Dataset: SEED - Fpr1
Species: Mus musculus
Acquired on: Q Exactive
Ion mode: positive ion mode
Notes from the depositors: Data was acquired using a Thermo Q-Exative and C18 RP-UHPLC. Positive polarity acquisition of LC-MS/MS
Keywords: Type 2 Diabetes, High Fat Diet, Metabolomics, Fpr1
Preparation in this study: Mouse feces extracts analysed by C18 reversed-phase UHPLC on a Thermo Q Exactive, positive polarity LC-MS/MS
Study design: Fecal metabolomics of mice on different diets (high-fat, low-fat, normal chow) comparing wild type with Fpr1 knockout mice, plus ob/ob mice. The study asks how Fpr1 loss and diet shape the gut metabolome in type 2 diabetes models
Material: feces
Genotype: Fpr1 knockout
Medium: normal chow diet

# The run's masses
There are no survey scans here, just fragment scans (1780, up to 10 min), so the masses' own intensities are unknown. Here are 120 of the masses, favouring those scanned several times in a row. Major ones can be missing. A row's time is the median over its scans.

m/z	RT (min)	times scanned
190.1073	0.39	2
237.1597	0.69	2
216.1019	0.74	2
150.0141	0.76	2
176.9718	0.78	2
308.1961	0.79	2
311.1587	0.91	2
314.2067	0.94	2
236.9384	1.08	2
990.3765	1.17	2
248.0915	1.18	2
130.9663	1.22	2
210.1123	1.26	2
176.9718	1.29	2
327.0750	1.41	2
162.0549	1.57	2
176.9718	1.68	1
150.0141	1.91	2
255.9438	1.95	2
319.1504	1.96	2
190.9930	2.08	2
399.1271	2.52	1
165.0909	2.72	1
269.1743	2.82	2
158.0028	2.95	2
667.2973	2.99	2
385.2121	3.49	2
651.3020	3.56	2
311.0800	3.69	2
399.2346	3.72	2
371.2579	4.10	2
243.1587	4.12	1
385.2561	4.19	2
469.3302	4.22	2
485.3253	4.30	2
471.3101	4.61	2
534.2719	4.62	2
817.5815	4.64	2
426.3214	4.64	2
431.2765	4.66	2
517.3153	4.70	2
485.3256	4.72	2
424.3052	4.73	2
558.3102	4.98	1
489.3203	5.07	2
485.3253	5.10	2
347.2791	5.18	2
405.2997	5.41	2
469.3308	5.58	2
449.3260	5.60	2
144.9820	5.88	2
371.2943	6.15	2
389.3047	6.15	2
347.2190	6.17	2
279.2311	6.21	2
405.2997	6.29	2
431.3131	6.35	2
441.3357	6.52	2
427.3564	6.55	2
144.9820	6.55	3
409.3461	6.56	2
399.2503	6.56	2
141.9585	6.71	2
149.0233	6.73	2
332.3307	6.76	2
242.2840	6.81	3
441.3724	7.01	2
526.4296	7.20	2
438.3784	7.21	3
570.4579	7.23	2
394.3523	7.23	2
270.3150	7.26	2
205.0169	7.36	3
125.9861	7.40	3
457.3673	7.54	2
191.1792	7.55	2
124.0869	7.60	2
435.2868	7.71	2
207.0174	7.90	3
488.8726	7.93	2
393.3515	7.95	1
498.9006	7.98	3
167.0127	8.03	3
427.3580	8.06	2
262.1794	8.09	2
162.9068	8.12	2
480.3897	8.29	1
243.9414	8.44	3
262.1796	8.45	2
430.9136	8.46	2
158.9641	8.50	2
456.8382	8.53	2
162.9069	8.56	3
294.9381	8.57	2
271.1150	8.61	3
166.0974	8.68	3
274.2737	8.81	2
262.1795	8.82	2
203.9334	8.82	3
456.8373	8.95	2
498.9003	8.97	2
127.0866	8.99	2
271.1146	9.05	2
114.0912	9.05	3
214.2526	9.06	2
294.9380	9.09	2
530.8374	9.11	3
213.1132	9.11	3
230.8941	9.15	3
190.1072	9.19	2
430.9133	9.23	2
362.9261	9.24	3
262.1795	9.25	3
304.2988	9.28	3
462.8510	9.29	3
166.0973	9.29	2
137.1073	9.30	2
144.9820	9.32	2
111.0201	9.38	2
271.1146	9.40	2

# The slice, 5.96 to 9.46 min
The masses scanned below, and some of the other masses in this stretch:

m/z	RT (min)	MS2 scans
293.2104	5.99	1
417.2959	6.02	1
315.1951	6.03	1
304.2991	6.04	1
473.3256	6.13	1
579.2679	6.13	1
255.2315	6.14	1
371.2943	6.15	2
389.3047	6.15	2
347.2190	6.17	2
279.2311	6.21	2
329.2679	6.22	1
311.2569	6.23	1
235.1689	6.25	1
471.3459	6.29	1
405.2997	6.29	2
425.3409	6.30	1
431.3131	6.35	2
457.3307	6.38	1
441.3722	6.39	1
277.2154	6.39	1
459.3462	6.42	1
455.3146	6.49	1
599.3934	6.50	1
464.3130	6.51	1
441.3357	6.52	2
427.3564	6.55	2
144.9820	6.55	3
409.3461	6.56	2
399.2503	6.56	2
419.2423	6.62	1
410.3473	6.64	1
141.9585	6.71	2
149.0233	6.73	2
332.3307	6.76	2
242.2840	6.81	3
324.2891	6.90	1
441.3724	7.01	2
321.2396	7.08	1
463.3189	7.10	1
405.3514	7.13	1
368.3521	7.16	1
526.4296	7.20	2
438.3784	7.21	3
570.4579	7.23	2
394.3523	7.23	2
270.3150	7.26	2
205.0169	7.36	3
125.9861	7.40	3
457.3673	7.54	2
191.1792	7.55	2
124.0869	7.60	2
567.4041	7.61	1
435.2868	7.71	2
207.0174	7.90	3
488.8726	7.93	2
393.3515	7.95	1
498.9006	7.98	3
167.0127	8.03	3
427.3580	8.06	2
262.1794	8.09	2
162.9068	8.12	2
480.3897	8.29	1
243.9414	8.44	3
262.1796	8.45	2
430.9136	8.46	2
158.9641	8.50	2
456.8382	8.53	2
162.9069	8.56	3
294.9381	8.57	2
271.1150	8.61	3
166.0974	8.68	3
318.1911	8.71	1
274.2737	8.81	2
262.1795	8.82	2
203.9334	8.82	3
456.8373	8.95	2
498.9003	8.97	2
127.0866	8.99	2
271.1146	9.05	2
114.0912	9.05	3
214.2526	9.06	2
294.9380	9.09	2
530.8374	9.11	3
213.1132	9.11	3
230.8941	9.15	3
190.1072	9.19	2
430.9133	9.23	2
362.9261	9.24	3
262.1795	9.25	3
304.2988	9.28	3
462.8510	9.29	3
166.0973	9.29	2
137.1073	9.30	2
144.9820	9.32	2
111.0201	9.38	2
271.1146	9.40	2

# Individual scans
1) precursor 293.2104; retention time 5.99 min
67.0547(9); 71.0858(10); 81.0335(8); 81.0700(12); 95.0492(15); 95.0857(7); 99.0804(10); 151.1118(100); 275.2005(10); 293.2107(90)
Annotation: Composition C18H29O3+; not identified further. Confidence 1.00.
Assigned peaks:
m/z 293.2107 C18H29O3+ precursor
m/z 275.2005 C18H27O2+ (H2O lost)
m/z 151.1118 C10H15O+
m/z 99.0804 C6H11O+
m/z 95.0857 C7H11+
m/z 95.0492 C6H7O+
m/z 81.0700 C6H9+
m/z 81.0335 C5H5O+
m/z 71.0858 C5H11+
m/z 67.0547 C5H7+

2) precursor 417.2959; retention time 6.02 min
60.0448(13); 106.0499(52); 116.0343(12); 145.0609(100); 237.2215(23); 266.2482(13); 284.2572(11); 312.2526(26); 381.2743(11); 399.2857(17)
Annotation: Ion C21H41N2O6+, likely [M+H]+ of C21H40N2O6; structure open. Confidence 1.00. Likely class: Carboxylic acids and derivatives.
Chance of each structure for C21H40N2O6 [M+H]+:
CCCCCCCCCCCCCC(O)CC(=O)NCC(=O)NC(CO)C(=O)O (in silico): 15%
CC(C)CCCCCCCCCCC(O)CC(=O)NCC(=O)NC(CO)C(=O)O (in silico): 6%
something else: 79%
Assigned peaks:
m/z 399.2857 C21H39N2O5+ (H2O lost)
m/z 381.2743 C21H37N2O4+ (2 H2O lost)
m/z 312.2526 C18H34NO3+
m/z 284.2572 C17H34NO2+
m/z 266.2482 C17H32NO+
m/z 237.2215 C16H29O+
m/z 145.0609 C5H9N2O3+
m/z 116.0343 C4H6NO3+
m/z 106.0499 C3H8NO3+
m/z 60.0448 C2H6NO+

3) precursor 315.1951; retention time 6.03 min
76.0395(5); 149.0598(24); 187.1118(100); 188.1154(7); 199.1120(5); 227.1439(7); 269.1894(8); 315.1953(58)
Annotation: [M+H]+ of C20H26O3. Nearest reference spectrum 1,4a-dimethyl-9-oxo-7-propan-2-yl-3,4,10,10a-tetrahydro-2H-phenanthrene-1-carboxylic acid, c1c(C(C)C)ccc2c1C(=O)CC1C(C)(C(=O)O)CCCC21C; the fit is partial, so an isomer is as likely. Belongs to Lipids and lipid-like molecules / Prenol lipids.
Assigned peaks:
m/z 315.1953 C20H27O3+ precursor
m/z 269.1894 C19H25O+ (CH2O2 lost)
m/z 227.1439 C16H19O+ (C4H8O2 lost)
m/z 199.1120 C14H15O+
m/z 187.1118 C13H15O+

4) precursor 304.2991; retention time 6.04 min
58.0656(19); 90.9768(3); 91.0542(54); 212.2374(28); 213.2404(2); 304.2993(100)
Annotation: Benzododecinium, CCCCCCCCCCCC[N+](C)(C)Cc1ccccc1 or a close isomer (C21H38N, [M]+). Confidence 0.97. Likely class: Benzene and substituted derivatives.
Assigned peaks:
m/z 304.2993 C21H38N+ precursor
m/z 212.2374 C14H30N+ (C7H8 lost)
m/z 91.0542 C7H7+
m/z 58.0656 C3H8N+

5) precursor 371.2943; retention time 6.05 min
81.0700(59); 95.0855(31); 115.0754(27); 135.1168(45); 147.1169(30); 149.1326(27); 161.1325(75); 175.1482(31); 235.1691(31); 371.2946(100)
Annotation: Composition C25H39O2+; not identified further. Confidence 1.00.
Assigned peaks:
m/z 371.2946 C25H39O2+ precursor
m/z 235.1691 C15H23O2+
m/z 175.1482 C13H19+
m/z 161.1325 C12H17+
m/z 149.1326 C11H17+
m/z 147.1169 C11H15+
m/z 135.1168 C10H15+
m/z 115.0754 C6H11O2+
m/z 95.0855 C7H11+
m/z 81.0700 C6H9+

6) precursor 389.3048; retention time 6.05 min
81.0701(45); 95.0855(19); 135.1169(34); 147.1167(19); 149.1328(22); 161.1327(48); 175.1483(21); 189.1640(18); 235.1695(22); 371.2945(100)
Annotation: Composition C25H41O3+; not identified further. Confidence 1.00. Likely class: Steroids and steroid derivatives.
Chance of each structure for C25H42O4 [M+H-H2O]+:
Methyl Deoxycholate, COC(=O)CCC(C)C1CCC2C3CCC4CC(O)CCC4(C)C3CC(O)C12C: 23%
COC1CCC2(C)C(CCC3C2CC(O)C2(C)C(C(C)CCC(=O)O)CCC32)C1: 3%
something else: 74%
Assigned peaks:
m/z 371.2945 C25H39O2+ (H2O lost)
m/z 235.1695 C15H23O2+
m/z 189.1640 C14H21+
m/z 175.1483 C13H19+
m/z 161.1327 C12H17+
m/z 149.1328 C11H17+
m/z 147.1167 C11H15+
m/z 135.1169 C10H15+
m/z 95.0855 C7H11+
m/z 81.0701 C6H9+

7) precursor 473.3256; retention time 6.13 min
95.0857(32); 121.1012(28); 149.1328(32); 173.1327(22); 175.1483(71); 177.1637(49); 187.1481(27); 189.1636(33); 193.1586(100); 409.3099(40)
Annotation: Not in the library, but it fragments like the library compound (C=C(C)C1CCC2(C(=O)O)CCC3(C)C(CCC4C5(C)CCC(=O)C(C)(C)C5C(O)CC43C)C12) offset by +1.9793 = +O -CH2. Ion C29H45O5+, neutral C29H44O5. The scaffold is a hypothesis.
Assigned peaks:
m/z 409.3099 C28H41O2+ (CH2O2 + H2O lost)
m/z 193.1586 C13H21O+
m/z 189.1636 C14H21+
m/z 187.1481 C14H19+
m/z 177.1637 C13H21+
m/z 175.1483 C13H19+
m/z 173.1327 C13H17+
m/z 149.1328 C11H17+
m/z 121.1012 C9H13+
m/z 95.0857 C7H11+

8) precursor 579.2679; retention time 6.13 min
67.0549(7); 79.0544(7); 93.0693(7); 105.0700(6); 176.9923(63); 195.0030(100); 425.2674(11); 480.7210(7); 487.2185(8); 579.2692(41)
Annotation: Likely the lipid LPG 22:6 (C28H45O9P, [M+Na]+). Confidence 0.74.
Assigned peaks:
m/z 579.2692 C28H45NaO9P+ precursor
m/z 195.0030 C3H9NaO6P+
m/z 176.9923 C3H7NaO5P+
m/z 105.0700 C8H9+
m/z 93.0693 C7H9+
m/z 79.0544 C6H7+
m/z 67.0549 C5H7+

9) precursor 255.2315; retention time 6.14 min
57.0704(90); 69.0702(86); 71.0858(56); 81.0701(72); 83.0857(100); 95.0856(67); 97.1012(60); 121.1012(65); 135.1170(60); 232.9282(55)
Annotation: Composition C16H31O2+; not identified further. Confidence 1.00. Likely class: Fatty Acyls.
Assigned peaks:
m/z 135.1170 C10H15+
m/z 121.1012 C9H13+
m/z 97.1012 C7H13+
m/z 95.0856 C7H11+
m/z 83.0857 C6H11+
m/z 81.0701 C6H9+
m/z 71.0858 C5H11+
m/z 69.0702 C5H9+
m/z 57.0704 C4H9+

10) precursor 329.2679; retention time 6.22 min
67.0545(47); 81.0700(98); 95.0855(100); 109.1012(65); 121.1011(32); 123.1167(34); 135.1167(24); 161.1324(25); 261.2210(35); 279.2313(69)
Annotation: Ion C19H37O4+, likely [M+H]+ of C19H36O4; structure open. Confidence 0.87.
Assigned peaks:
m/z 279.2313 C18H31O2+
m/z 261.2210 C18H29O+
m/z 161.1324 C12H17+
m/z 135.1167 C10H15+
m/z 123.1167 C9H15+
m/z 121.1011 C9H13+
m/z 109.1012 C8H13+
m/z 95.0855 C7H11+
m/z 81.0700 C6H9+
m/z 67.0545 C5H7+

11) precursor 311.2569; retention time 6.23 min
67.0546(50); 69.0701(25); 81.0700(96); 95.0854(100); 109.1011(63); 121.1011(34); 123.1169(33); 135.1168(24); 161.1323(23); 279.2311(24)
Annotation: Elutes with scan 10, and the two masses fit one molecule, C19H36O4, as [M+H]+ there and [M+H-H2O]+ here. That would make the ion C19H35O3+.
Assigned peaks:
m/z 279.2311 C18H31O2+ (CH4O lost)
m/z 161.1323 C12H17+
m/z 135.1168 C10H15+
m/z 123.1169 C9H15+
m/z 121.1011 C9H13+
m/z 109.1011 C8H13+
m/z 95.0854 C7H11+
m/z 81.0700 C6H9+
m/z 69.0701 C5H9+
m/z 67.0546 C5H7+

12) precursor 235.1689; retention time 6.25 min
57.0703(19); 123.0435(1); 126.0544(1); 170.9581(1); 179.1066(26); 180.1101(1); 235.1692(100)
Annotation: Composition C15H23O2+; not identified further. Confidence 1.00.
Assigned peaks:
m/z 235.1692 C15H23O2+ precursor
m/z 179.1066 C11H15O2+ (C4H8 lost)
m/z 57.0703 C4H9+

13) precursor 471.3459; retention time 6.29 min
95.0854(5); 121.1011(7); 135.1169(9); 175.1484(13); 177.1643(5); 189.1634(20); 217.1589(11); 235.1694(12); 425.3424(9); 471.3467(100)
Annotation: C30H46O4, [M+H]+: enoxolone or an isomer (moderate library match). C1CC2(C)C(CCC3(C)C2C(=O)C=C2C4CC(C)(C(=O)O)CCC4(C)CCC23C)C(C)(C)C1O The isomer CC1(C(=O)O)CCC2(C)CCC3(C)C(=C2C1)CC(=O)C1C2(C)CCC(O)C(C)(C)C2CCC13C fits about as well.
Assigned peaks:
m/z 471.3467 C30H47O4+ precursor
m/z 425.3424 C29H45O2+ (CH2O2 lost)
m/z 235.1694 C15H23O2+
m/z 217.1589 C15H21O+
m/z 189.1634 C14H21+
m/z 177.1643 C13H21+
m/z 175.1484 C13H19+
m/z 135.1169 C10H15+
m/z 121.1011 C9H13+
m/z 95.0854 C7H11+

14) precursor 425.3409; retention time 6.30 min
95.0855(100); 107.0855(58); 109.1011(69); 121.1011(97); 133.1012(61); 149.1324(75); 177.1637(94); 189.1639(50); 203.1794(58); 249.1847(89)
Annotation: Composition C29H45O2+; not identified further. Confidence 1.00.
Assigned peaks:
m/z 249.1847 C16H25O2+
m/z 203.1794 C15H23+
m/z 189.1639 C14H21+
m/z 177.1637 C13H21+
m/z 149.1324 C11H17+
m/z 133.1012 C10H13+
m/z 121.1011 C9H13+
m/z 109.1011 C8H13+
m/z 107.0855 C8H11+
m/z 95.0855 C7H11+

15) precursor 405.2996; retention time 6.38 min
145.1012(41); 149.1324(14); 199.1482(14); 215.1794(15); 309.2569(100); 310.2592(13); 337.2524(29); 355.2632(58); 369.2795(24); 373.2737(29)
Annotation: [M+H]+, C25H40O4, CC12C(=O)CC3C(CCC4CC(O)CCC43C)C1CCC2C(C)CCC(=O)OC, methyl (3alpha)-3-hydroxy-12-oxocholan-24-oate [level 2]. Class: Lipids and lipid-like molecules > Steroids and steroid derivatives.
Assigned peaks:
m/z 373.2737 C24H37O3+ (CH4O lost)
m/z 369.2795 C25H37O2+ (2 H2O lost)
m/z 355.2632 C24H35O2+
m/z 337.2524 C24H33O+
m/z 309.2569 C23H33+
m/z 215.1794 C16H23+
m/z 199.1482 C15H19+
m/z 149.1324 C11H17+
m/z 145.1012 C11H13+

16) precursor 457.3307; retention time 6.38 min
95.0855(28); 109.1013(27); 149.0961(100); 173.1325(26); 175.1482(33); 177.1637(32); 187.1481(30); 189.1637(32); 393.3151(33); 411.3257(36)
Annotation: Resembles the [M+H]+ spectrum of Betulonic acid (C=C(C)C1CCC2(C(=O)O)CCC3(C)C(CCC4C5(C)CCC(=O)C(C)(C)C5CCC43C)C12, m/z 455.3520); the precursor differs by +O -CH2. Formula C29H44O4, [M+H]+. Treat the relationship as a lead only.
Assigned peaks:
m/z 411.3257 C28H43O2+ (CH2O2 lost)
m/z 393.3151 C28H41O+ (CH2O2 + H2O lost)
m/z 189.1637 C14H21+
m/z 187.1481 C14H19+
m/z 177.1637 C13H21+
m/z 175.1482 C13H19+
m/z 173.1325 C13H17+
m/z 149.0961 C10H13O+
m/z 109.1013 C8H13+
m/z 95.0855 C7H11+

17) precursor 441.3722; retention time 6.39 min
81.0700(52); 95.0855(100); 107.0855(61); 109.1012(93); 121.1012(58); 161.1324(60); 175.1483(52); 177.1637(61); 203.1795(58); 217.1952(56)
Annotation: Composition C30H49O2+; not identified further. Confidence 1.00. Likely class: Prenol lipids.
Assigned peaks:
m/z 217.1952 C16H25+
m/z 203.1795 C15H23+
m/z 177.1637 C13H21+
m/z 175.1483 C13H19+
m/z 161.1324 C12H17+
m/z 121.1012 C9H13+
m/z 109.1012 C8H13+
m/z 107.0855 C8H11+
m/z 95.0855 C7H11+
m/z 81.0700 C6H9+

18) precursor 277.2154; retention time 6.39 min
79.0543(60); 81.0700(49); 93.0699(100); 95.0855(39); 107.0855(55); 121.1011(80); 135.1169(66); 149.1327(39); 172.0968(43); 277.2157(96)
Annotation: Composition C18H29O2+; not identified further. Confidence 1.00. Likely class: Fatty Acyls.
Assigned peaks:
m/z 277.2157 C18H29O2+ precursor
m/z 149.1327 C11H17+
m/z 135.1169 C10H15+
m/z 121.1011 C9H13+
m/z 107.0855 C8H11+
m/z 95.0855 C7H11+
m/z 93.0699 C7H9+
m/z 81.0700 C6H9+
m/z 79.0543 C6H7+

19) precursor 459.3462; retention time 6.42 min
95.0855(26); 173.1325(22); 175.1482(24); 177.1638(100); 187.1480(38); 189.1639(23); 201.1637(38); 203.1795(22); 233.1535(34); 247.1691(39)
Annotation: Ion C29H47O4+, likely [M+H]+ of C29H46O4; structure open. Confidence 0.98. Likely class: Prenol lipids.
Assigned peaks:
m/z 247.1691 C16H23O2+
m/z 233.1535 C15H21O2+
m/z 203.1795 C15H23+
m/z 201.1637 C15H21+
m/z 189.1639 C14H21+
m/z 187.1480 C14H19+
m/z 177.1638 C13H21+
m/z 175.1482 C13H19+
m/z 173.1325 C13H17+
m/z 95.0855 C7H11+

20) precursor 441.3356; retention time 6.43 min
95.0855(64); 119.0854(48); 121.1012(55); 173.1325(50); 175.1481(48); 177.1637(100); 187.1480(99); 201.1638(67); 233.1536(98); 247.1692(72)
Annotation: Composition C29H45O3+; not identified further. Confidence 1.00.
Assigned peaks:
m/z 247.1692 C16H23O2+
m/z 233.1536 C15H21O2+
m/z 201.1638 C15H21+
m/z 187.1480 C14H19+
m/z 177.1637 C13H21+
m/z 175.1481 C13H19+
m/z 173.1325 C13H17+
m/z 121.1012 C9H13+
m/z 119.0854 C9H11+
m/z 95.0855 C7H11+

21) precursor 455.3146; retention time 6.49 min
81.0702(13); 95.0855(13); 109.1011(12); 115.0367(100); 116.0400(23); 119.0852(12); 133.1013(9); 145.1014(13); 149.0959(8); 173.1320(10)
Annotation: Composition C29H43O4+; not identified further. This scan alone may not settle the call.

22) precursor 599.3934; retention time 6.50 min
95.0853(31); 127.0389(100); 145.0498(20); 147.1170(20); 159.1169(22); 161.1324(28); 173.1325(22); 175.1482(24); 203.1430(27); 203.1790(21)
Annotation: Ion C36H55O7+, likely [M+H]+ of C36H54O7; structure open. Confidence 0.72.
Assigned peaks:
m/z 203.1790 C15H23+
m/z 203.1430 C14H19O+
m/z 175.1482 C13H19+
m/z 173.1325 C13H17+
m/z 161.1324 C12H17+
m/z 159.1169 C12H15+
m/z 147.1170 C11H15+
m/z 145.0498 C6H9O4+
m/z 127.0389 C6H7O3+
m/z 95.0853 C7H11+

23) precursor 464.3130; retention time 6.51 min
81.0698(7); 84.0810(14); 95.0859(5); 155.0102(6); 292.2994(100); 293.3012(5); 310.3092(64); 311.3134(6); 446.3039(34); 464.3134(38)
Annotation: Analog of LPE O-16:1; mass difference +26.0157, +C2H2. Formula C23H46NO6P, [M+H]+. Likely change: C2H2 more (two carbons and a double bond). Treat the relationship as a lead only.
Assigned peaks:
m/z 464.3134 C23H47NO6P+ precursor
m/z 446.3039 C23H45NO5P+ (H2O lost)
m/z 310.3092 C20H40NO+
m/z 292.2994 C20H38N+
m/z 155.0102 C3H8O5P+
m/z 95.0859 C7H11+
m/z 84.0810 C5H10N+
m/z 81.0698 C6H9+

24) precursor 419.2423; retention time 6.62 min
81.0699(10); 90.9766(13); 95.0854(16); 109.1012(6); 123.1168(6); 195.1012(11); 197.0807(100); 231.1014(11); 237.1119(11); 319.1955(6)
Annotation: Composition C24H35O6+; not identified further. Confidence 0.99. Likely class: Prenol lipids.
Assigned peaks:
m/z 237.1119 C13H17O4+
m/z 231.1014 C14H15O3+
m/z 197.0807 C10H13O4+
m/z 195.1012 C11H15O3+
m/z 123.1168 C9H15+
m/z 109.1012 C8H13+
m/z 95.0854 C7H11+
m/z 81.0699 C6H9+

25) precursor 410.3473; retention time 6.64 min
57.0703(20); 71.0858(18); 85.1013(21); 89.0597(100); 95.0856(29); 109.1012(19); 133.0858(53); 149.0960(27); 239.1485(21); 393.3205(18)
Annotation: Ion C21H48NO6+, likely [M+NH4]+ of C21H44O6; structure open. Confidence 0.95. Likely class: Organooxygen compounds.
Chance of each structure for C21H44O6 [M+NH4]+:
2-[2-[2-[2-(2-undecoxyethoxy)ethoxy]ethoxy]ethoxy]ethanol, CCCCCCCCCCCOCCOCCOCCOCCOCCO: 48%
CCCCCCC(C)CCCOCCOCCOCCOCCOCCO: 3%
something else: 49%
Assigned peaks:
m/z 393.3205 C21H45O6+ (NH3 lost)
m/z 239.1485 C10H23O6+
m/z 149.0960 C10H13O+
m/z 109.1012 C8H13+
m/z 95.0856 C7H11+
m/z 85.1013 C6H13+
m/z 71.0858 C5H11+
m/z 57.0703 C4H9+

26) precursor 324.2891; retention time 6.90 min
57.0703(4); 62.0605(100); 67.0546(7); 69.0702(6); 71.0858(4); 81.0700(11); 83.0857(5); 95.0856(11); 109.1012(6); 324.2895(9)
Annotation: Lipid NAE 18:2 (C20H37NO2, [M+H]+); chains and positions are not fixed. Confidence 0.97.
Assigned peaks:
m/z 324.2895 C20H38NO2+ precursor
m/z 109.1012 C8H13+
m/z 95.0856 C7H11+
m/z 83.0857 C6H11+
m/z 81.0700 C6H9+
m/z 71.0858 C5H11+
m/z 69.0702 C5H9+
m/z 67.0546 C5H7+
m/z 62.0605 C2H8NO+
m/z 57.0703 C4H9+

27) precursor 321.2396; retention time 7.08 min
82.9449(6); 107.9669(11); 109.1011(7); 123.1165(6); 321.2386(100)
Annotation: Ion formula probably C18H34NaO3+.

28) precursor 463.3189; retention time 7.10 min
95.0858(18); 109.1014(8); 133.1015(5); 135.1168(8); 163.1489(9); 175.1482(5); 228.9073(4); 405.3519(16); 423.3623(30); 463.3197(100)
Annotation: Ion formula probably C29H44NaO3+. Another ion of the same compound would help confirm this.

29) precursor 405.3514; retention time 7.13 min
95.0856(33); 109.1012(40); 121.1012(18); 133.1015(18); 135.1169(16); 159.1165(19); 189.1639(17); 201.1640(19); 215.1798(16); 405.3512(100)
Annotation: Composition C30H45+; not identified further. Confidence 0.98.
Chance of each structure for C30H48O2 [M+H-2H2O]+:
Ganodermadiol, CC(=CCCC(C)C1CCC2(C)C3=CCC4C(C)(CCC(O)C4(C)C)C3=CCC12C)CO: 11%
something else: 89%
Assigned peaks:
m/z 405.3512 C30H45+ precursor
m/z 215.1798 C16H23+
m/z 201.1640 C15H21+
m/z 189.1639 C14H21+
m/z 159.1165 C12H15+
m/z 135.1169 C10H15+
m/z 133.1015 C10H13+
m/z 121.1012 C9H13+
m/z 109.1012 C8H13+
m/z 95.0856 C7H11+

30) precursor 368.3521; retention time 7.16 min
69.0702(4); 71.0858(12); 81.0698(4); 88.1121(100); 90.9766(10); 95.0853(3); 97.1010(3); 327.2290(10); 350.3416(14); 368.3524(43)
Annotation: Ion C23H46NO2+, likely [M+H]+ of C23H45NO2; structure open. Confidence 0.93.
Assigned peaks:
m/z 368.3524 C23H46NO2+ precursor
m/z 350.3416 C23H44NO+ (H2O lost)
m/z 88.1121 C5H14N+
m/z 71.0858 C5H11+
m/z 69.0702 C5H9+

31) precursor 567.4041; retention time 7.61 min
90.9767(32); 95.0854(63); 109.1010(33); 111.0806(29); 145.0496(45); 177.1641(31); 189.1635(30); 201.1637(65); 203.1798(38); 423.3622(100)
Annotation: Composition C36H55O5+; not identified further. Confidence 0.97.
Assigned peaks:
m/z 423.3622 C30H47O+
m/z 203.1798 C15H23+
m/z 201.1637 C15H21+
m/z 189.1635 C14H21+
m/z 177.1641 C13H21+
m/z 145.0496 C6H9O4+
m/z 111.0806 C7H11O+
m/z 109.1010 C8H13+
m/z 95.0854 C7H11+

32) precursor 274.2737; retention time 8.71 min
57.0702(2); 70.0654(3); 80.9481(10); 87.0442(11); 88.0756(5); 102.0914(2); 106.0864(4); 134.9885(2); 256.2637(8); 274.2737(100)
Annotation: Composition C16H36NO2+; not identified further. Confidence 0.91.
Assigned peaks:
m/z 274.2737 C16H36NO2+ precursor
m/z 256.2637 C16H34NO+ (H2O lost)
m/z 106.0864 C4H12NO2+
m/z 102.0914 C5H12NO+
m/z 88.0756 C4H10NO+
m/z 87.0442 C4H7O2+
m/z 70.0654 C4H8N+
m/z 57.0702 C4H9+

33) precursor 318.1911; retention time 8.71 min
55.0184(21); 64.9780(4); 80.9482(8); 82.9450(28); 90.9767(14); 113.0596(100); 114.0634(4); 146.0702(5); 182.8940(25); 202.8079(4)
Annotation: Ion C15H28NO6+, likely [M+NH4]+ of C15H24O6; structure open. Confidence 0.95.
Chance of each structure for C15H24O6 [M+NH4]+:
2-[2-(2-prop-2-enoyloxypropoxy)propoxy]propyl prop-2-enoate, C=CC(=O)OCC(C)OCC(C)OCC(C)OC(=O)C=C: 37%
C=CC(=O)OCC(C)OCC(C)OC(C)COC(=O)C=C: 13%
C=CC(=O)OC(C)COCC(C)OCC(C)OC(=O)C=C: 8%
C=CC(=O)OCC(C)OC(C)COCC(C)OC(=O)C=C: 3%
3-[3-(3-prop-2-enoyloxypropoxy)propoxy]propyl prop-2-enoate, C=CC(=O)OCCCOCCCOCCCOC(=O)C=C: 3%
something else: 36%
Assigned peaks:
m/z 113.0596 C6H9O2+
m/z 55.0184 C3H3O+

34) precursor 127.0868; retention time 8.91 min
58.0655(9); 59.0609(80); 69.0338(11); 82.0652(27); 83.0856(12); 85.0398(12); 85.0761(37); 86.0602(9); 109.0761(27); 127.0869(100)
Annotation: Ion C6H11N2O+, likely [M+H]+ of C6H10N2O; structure open. Confidence 0.87.
Chance of each structure for C6H10N2O [M+H]+:
2,4-dimethyl-4,5-dihydro-1H-pyrimidin-6-one, CC1=NC(C)CC(=O)N1: 9%
2,5-dimethyl-4,5-dihydro-1H-pyrimidin-6-one, CC1=NCC(C)C(=O)N1: 5%
something else: 86%
Assigned peaks:
m/z 127.0869 C6H11N2O+ precursor
m/z 109.0761 C6H9N2+ (H2O lost)
m/z 86.0602 C4H8NO+ (C2H3N lost)
m/z 85.0761 C4H9N2+ (C2H2O lost)
m/z 85.0398 C3H5N2O+ (C3H6 lost)
m/z 82.0652 C5H8N+ (CH3NO lost)
m/z 69.0338 C4H5O+ (C2H6N2 lost)
m/z 59.0609 C2H7N2+ (C4H4O lost)
m/z 58.0655 C3H8N+ (C3H3NO lost)

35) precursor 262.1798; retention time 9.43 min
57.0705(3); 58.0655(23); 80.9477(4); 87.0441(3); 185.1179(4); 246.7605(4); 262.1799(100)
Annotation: Composition C16H24NO2+; not identified further. Confidence 0.96.
Chance of each structure for C16H25NO3 [M+H-H2O]+:
Axomadol, COc1cccc(C2(O)CC(O)CCC2CN(C)C)c1: 23%
something else: 77%
Assigned peaks:
m/z 262.1799 C16H24NO2+ precursor
m/z 87.0441 C4H7O2+
m/z 58.0655 C3H8N+
m/z 57.0705 C4H9+

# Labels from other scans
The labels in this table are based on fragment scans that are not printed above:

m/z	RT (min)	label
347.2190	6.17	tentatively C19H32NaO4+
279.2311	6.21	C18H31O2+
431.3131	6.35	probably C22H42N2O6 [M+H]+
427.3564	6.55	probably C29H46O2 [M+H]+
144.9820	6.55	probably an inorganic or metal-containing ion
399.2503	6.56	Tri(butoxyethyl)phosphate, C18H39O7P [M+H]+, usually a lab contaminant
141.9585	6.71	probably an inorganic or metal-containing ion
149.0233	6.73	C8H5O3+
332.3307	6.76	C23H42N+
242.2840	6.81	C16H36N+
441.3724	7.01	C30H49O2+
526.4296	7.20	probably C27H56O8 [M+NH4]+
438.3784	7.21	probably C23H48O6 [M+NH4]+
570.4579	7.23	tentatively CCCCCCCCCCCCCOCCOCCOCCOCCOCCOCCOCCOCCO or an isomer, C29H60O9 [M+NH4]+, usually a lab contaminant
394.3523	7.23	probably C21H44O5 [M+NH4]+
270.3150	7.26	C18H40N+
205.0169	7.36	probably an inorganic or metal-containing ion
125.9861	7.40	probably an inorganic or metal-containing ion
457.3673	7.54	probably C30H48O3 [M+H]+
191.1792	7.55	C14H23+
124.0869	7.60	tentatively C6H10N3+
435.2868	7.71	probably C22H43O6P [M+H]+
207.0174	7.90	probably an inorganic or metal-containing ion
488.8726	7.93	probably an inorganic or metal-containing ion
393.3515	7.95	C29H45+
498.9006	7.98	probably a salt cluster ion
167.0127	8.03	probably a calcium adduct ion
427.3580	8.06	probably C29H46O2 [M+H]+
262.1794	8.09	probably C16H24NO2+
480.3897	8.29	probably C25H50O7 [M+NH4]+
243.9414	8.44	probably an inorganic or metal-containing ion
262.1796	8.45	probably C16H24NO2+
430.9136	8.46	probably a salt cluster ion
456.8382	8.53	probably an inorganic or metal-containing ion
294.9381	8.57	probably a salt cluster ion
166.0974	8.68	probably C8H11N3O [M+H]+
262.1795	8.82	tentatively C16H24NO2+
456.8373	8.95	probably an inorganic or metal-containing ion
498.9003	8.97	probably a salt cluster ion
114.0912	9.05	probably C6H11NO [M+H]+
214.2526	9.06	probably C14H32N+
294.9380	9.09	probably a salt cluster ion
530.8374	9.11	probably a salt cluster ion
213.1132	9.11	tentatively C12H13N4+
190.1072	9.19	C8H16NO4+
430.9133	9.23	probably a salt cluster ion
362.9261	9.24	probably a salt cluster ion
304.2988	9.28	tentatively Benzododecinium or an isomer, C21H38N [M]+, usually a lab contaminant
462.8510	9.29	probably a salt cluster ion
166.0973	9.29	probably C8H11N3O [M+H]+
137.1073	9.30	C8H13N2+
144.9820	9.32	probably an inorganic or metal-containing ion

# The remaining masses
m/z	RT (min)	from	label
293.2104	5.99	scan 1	C18H29O3+
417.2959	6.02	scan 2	probably C21H40N2O6 [M+H]+
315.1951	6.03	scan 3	tentatively 1,4a-dimethyl-9-oxo-7-propan-2-yl-3,4,10,10a-tetrahydro-2H-phenanthrene-1-carboxylic acid or an isomer, C20H26O3 [M+H]+
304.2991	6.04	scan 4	Benzododecinium or an isomer, C21H38N [M]+, usually a lab contaminant
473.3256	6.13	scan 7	C29H45O5+
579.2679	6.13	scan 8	likely LPG 22:6, C28H45O9P [M+Na]+
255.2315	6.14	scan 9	C16H31O2+
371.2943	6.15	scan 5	C25H39O2+
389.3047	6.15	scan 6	C25H41O3+
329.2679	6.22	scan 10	probably C19H36O4 [M+H]+
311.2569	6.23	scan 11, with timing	probably [M+H-H2O]+ of the molecule that gives 329.2679 (C19H36O4)
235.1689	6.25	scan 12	C15H23O2+
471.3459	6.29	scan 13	tentatively enoxolone or an isomer, C30H46O4 [M+H]+
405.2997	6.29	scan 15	putatively methyl (3alpha)-3-hydroxy-12-oxocholan-24-oate, C25H40O4 [M+H]+
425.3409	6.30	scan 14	C29H45O2+
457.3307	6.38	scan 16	probably C29H44O4 [M+H]+
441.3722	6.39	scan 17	C30H49O2+
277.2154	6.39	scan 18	C18H29O2+
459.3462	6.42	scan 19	probably C29H46O4 [M+H]+
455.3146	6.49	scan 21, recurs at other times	probably C29H43O4+ (perhaps background, or a peak's tail)
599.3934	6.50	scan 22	probably C36H54O7 [M+H]+
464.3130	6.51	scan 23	probably C23H46NO6P [M+H]+
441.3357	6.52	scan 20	C29H45O3+
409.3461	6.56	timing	probably [M+H-H2O]+ of the molecule that gives 427.3564 (C29H46O2)
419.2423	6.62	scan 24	C24H35O6+
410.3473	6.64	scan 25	probably C21H44O6 [M+NH4]+
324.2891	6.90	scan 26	NAE 18:2, C20H37NO2 [M+H]+
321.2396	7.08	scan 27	tentatively C18H34NaO3+
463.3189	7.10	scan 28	tentatively C29H44NaO3+
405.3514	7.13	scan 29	C30H45+
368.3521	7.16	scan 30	probably C23H45NO2 [M+H]+
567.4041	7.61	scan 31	C36H55O5+
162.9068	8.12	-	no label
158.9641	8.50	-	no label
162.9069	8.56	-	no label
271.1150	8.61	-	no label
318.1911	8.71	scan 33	probably C15H24O6 [M+NH4]+
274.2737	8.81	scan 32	C16H36NO2+
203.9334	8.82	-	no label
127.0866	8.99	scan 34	probably C6H10N2O [M+H]+
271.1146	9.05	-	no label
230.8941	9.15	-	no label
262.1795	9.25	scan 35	C16H24NO2+
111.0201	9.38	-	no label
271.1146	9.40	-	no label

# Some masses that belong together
- At 6.22 min, 2 masses probably come from one molecule, C19H36O4: 329.2679 [M+H]+ and 311.2569 [M+H-H2O]+.
- At 6.55 min, 2 masses probably come from one molecule, C29H46O2: 427.3564 [M+H]+ and 409.3461 [M+H-H2O]+.